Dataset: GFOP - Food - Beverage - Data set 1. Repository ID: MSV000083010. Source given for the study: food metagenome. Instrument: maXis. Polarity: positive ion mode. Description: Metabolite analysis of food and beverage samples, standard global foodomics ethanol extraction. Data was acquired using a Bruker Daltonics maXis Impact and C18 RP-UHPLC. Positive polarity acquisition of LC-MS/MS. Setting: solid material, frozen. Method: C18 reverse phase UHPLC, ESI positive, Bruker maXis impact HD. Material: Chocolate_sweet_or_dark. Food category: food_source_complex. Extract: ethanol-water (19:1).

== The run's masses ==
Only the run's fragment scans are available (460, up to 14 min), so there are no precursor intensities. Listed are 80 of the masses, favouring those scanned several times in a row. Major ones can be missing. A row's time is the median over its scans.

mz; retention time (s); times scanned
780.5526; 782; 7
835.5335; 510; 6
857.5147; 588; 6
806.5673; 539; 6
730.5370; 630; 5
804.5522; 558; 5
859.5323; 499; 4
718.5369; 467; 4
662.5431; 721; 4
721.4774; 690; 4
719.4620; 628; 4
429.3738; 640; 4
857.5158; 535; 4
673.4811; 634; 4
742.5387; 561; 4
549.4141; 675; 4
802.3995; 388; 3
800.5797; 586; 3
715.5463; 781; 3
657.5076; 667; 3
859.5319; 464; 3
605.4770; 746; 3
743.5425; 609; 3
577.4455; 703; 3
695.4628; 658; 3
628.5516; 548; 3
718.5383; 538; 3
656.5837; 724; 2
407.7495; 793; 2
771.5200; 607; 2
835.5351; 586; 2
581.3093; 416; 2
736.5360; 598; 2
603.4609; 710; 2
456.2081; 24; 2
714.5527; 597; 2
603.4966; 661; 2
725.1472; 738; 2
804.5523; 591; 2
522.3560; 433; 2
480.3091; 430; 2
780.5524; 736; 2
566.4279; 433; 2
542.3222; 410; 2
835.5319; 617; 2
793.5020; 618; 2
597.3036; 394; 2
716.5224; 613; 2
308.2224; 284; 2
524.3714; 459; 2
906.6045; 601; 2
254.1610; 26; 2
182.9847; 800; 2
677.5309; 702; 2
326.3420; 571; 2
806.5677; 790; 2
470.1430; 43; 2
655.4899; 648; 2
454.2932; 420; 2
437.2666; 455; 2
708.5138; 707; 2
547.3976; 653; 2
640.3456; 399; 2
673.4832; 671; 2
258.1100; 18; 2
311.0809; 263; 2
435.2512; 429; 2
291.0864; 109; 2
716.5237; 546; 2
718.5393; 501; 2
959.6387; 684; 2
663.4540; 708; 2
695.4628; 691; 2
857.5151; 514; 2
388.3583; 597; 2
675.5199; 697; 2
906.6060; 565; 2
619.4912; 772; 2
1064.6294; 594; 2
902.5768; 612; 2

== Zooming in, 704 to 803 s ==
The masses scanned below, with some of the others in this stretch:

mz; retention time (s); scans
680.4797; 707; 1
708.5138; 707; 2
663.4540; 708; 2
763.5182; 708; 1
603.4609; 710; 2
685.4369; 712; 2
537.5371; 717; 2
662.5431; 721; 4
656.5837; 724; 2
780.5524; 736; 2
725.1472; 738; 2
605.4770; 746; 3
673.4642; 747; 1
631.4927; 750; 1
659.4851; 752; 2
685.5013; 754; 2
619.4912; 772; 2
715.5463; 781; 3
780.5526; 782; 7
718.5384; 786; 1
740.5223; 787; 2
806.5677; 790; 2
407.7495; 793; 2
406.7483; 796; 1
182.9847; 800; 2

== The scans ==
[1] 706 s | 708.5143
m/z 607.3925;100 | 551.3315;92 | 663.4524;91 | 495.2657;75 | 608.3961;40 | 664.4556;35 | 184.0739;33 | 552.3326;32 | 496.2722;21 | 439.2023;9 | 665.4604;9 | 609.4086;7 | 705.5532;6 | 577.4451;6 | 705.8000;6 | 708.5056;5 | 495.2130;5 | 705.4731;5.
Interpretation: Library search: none. Ranked ion formulas (unconfirmed): C51H66NO+ 0.16. Neutral losses: C2H7N to 663.4524.

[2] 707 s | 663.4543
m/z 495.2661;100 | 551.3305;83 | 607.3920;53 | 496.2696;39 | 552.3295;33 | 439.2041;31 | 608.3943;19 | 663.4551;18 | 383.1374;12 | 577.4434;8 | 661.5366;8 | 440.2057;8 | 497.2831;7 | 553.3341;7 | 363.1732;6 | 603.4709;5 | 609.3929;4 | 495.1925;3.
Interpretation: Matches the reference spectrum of Tris(2,4-di-tert-butylphenyl)phosphate. Formula C42H63O4P, ion [M+H]+, structure CC(C)(C)c1ccc(OP(=O)(Oc2ccc(C(C)(C)C)cc2C(C)(C)C)Oc2ccc(C(C)(C)C)cc2C(C)(C)C)c(C(C)(C)C)c1. Regioisomers cannot be ruled out by MS2.
Peak formulas, by exact mass:
383.1374 = C22H24O4P+
439.2041 = C26H32O4P+
495.2661 = C30H40O4P+ loss of C12H24
607.3920 = C38H56O4P+ loss of C4H8
663.4551 = C42H64O4P+ precursor

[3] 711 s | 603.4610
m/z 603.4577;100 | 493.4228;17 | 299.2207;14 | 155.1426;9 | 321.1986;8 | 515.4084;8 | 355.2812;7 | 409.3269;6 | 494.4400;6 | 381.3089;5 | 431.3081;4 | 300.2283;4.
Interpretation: Ion formula probably C35H64NaO6+.
Peak formulas, by exact mass:
155.1426 = C10H19O+
299.2207 = C17H31O4+
409.3269 = C23H46NaO4+ loss of C12H18O2
515.4084 = C33H55O4+
603.4577 = C35H64NaO6+ precursor

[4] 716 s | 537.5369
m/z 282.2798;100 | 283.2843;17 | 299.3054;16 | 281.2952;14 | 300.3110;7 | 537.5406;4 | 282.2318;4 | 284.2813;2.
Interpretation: Ion formula probably C34H69N2O2+. A better scan would help confirm this.

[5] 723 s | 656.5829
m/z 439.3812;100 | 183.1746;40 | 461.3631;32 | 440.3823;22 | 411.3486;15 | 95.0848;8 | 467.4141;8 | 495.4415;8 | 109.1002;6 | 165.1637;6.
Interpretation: Ion formula C39H78NO6+; adduct and structure open. A better scan would help confirm this.

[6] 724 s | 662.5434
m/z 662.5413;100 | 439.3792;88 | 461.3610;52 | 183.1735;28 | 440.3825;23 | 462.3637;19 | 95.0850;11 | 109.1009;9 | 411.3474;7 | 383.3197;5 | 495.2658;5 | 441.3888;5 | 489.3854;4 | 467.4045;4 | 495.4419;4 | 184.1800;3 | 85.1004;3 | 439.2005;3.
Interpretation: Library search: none. No confident formula. By mass alone: 109.1009 C8H13+, 95.0850 C7H11+.

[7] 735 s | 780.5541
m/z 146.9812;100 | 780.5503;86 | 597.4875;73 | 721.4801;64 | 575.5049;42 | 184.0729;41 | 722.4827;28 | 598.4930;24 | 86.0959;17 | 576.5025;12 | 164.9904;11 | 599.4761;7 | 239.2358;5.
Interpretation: A weak lead: PC 34:2, C42H80NO8P, [M+Na]+. Confidence 0.60.
Peak formulas, by exact mass:
86.0959 = C5H12N+
146.9812 = C2H5NaO4P+
239.2358 = C16H31O+
575.5049 = C40H65NO+•
597.4875 = C39H65O4+
780.5503 = C42H80NNaO8P+ precursor

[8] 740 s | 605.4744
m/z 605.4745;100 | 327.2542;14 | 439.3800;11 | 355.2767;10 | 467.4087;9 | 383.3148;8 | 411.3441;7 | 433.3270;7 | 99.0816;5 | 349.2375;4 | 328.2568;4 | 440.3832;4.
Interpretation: Ion formula C35H66NaO6+; adduct and structure open. A better scan would help confirm this.

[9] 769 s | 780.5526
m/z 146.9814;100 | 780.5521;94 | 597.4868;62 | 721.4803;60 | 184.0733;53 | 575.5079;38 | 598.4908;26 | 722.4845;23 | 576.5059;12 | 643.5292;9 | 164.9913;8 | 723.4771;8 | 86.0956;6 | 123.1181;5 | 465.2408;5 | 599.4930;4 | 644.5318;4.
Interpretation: A weak lead: PC 34:2, C42H80NO8P, [M+Na]+. Confidence 0.61.
Peak formulas, by exact mass:
86.0956 = C5H12N+
146.9814 = C2H5NaO4P+
164.9913 = C2H7NaO5P+
597.4868 = C39H65O4+
643.5292 = C41H71O5+
780.5521 = C42H80NNaO8P+ precursor

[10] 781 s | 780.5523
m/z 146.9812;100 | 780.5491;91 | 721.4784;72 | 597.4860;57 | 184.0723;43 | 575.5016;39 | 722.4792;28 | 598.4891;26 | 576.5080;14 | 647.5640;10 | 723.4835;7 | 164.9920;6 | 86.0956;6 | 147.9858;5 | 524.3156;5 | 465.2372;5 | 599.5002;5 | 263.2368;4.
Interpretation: A weak lead: PC 34:2, C42H80NO8P, [M+Na]+. Confidence 0.61.
Peak formulas, by exact mass:
86.0956 = C5H12N+
146.9812 = C2H5NaO4P+
164.9920 = C2H7NaO5P+
263.2368 = C18H31O+
465.2372 = C23H39NaO6P+
721.4784 = C39H71NaO8P+ loss of C3H9N
780.5491 = C42H80NNaO8P+ precursor

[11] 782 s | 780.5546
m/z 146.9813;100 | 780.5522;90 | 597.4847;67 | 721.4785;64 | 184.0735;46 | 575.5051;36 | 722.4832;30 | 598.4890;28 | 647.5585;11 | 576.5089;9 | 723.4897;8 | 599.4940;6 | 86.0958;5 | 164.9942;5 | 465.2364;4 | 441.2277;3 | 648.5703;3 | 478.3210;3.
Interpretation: A weak lead: PC 34:2, C42H80NO8P, [M+Na]+. Confidence 0.60.
Peak formulas, by exact mass:
86.0958 = C5H12N+
146.9813 = C2H5NaO4P+
465.2364 = C23H39NaO6P+
575.5051 = C40H65NO+•
721.4785 = C39H71NaO8P+ loss of C3H9N
723.4897 = C39H73NaO8P+ loss of C3H7N
780.5522 = C42H80NNaO8P+ precursor

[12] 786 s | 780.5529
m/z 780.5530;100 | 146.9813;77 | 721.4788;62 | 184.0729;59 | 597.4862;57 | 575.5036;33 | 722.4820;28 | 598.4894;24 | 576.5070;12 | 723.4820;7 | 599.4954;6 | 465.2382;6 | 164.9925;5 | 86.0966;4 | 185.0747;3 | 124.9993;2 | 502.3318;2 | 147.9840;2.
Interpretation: A weak lead: PC 34:2, C42H80NO8P, [M+Na]+. Confidence 0.61.
Peak formulas, by exact mass:
86.0966 = C5H12N+
146.9813 = C2H5NaO4P+
164.9925 = C2H7NaO5P+
465.2382 = C23H39NaO6P+
721.4788 = C39H71NaO8P+ loss of C3H9N
780.5530 = C42H80NNaO8P+ precursor

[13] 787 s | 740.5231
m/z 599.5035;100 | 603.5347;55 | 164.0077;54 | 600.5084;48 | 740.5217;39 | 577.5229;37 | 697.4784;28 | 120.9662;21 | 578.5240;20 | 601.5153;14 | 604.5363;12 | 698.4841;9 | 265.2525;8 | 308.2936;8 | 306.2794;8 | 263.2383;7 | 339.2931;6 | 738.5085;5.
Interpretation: Ion C41H75NO8P+, likely [M+H]+ of C41H74NO8P; structure open. Confidence 0.87. Likely class: Glycerophospholipids. A better scan would help confirm this.
Peak formulas, by exact mass:
265.2525 = C18H33O+
306.2794 = C20H36NO+
308.2936 = C20H38NO+
599.5035 = C39H67O4+ loss of C2H8NO4P
601.5153 = C39H69O4+ loss of C2H6NO4P
603.5347 = C39H71O4+ loss of C2H4NO4P
697.4784 = C39H70O8P+ loss of C2H5N
740.5217 = C41H75NO8P+ precursor

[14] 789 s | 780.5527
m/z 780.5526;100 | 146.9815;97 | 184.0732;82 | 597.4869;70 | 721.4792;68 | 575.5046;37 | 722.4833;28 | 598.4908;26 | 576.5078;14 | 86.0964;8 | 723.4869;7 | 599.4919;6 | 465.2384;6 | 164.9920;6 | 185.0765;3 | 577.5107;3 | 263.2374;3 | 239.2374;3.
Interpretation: A weak lead: PC 34:2, C42H80NO8P, [M+Na]+. Confidence 0.61.
Peak formulas, by exact mass:
86.0964 = C5H12N+
146.9815 = C2H5NaO4P+
164.9920 = C2H7NaO5P+
465.2384 = C23H39NaO6P+
597.4869 = C39H65O4+
721.4792 = C39H71NaO8P+ loss of C3H9N
780.5526 = C42H80NNaO8P+ precursor

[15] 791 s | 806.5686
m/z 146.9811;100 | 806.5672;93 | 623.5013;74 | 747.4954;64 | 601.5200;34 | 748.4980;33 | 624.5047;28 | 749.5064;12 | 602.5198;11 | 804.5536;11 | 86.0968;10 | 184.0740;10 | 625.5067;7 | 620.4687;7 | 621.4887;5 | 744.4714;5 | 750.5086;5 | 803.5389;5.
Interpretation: Ion formula probably C44H82NNaO8P+. Confidence 0.74.
Peak formulas, by exact mass:
86.0968 = C5H12N+
146.9811 = C2H5NaO4P+
621.4887 = C41H65O4+
748.4980 = C41H74NaO8P+•
749.5064 = C41H75NaO8P+ loss of C3H7N
806.5672 = C44H82NNaO8P+ precursor

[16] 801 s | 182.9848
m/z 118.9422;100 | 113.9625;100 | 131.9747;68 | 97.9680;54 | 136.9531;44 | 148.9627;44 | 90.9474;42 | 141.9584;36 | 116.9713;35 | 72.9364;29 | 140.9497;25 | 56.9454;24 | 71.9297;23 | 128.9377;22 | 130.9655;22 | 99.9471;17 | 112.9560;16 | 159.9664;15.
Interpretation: Reads as inorganic or metal-containing ion. Confidence 0.80.

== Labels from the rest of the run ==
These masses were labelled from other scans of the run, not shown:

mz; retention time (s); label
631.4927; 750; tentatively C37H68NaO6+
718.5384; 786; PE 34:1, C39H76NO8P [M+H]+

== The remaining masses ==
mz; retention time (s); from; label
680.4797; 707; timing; probably [M+NH4]+ of the molecule that gives 663.4540 (putatively Tris(2,4-di-tert-butylphenyl)phosphate), usually a lab contaminant
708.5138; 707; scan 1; unassigned
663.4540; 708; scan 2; putatively Tris(2,4-di-tert-butylphenyl)phosphate, C42H63O4P [M+H]+, usually a lab contaminant
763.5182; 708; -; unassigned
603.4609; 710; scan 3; tentatively C35H64NaO6+
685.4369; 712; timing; probably [M+Na]+ of the molecule that gives 663.4540 (putatively Tris(2,4-di-tert-butylphenyl)phosphate), usually a lab contaminant
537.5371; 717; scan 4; tentatively C34H69N2O2+
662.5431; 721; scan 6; unassigned
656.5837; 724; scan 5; probably C39H78NO6+
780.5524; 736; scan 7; tentatively PC 34:2, C42H80NO8P [M+Na]+
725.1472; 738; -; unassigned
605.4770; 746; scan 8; probably C35H66NaO6+
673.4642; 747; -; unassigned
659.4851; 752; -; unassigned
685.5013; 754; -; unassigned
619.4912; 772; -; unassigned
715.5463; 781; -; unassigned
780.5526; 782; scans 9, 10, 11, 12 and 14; tentatively PC 34:2, C42H80NO8P [M+Na]+
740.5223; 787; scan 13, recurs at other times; probably C41H74NO8P [M+H]+ (perhaps background, or a peak's tail)
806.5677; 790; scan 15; tentatively C44H82NNaO8P+
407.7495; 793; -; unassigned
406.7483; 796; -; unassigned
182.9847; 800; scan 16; probably an inorganic or metal-containing ion

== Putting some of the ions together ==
- At 708 s, 3 masses probably come from one molecule, putatively Tris(2,4-di-tert-butylphenyl)phosphate (C42H63O4P), usually a lab contaminant: 663.4540 [M+H]+, 685.4369 [M+Na]+ and 680.4797 [M+NH4]+.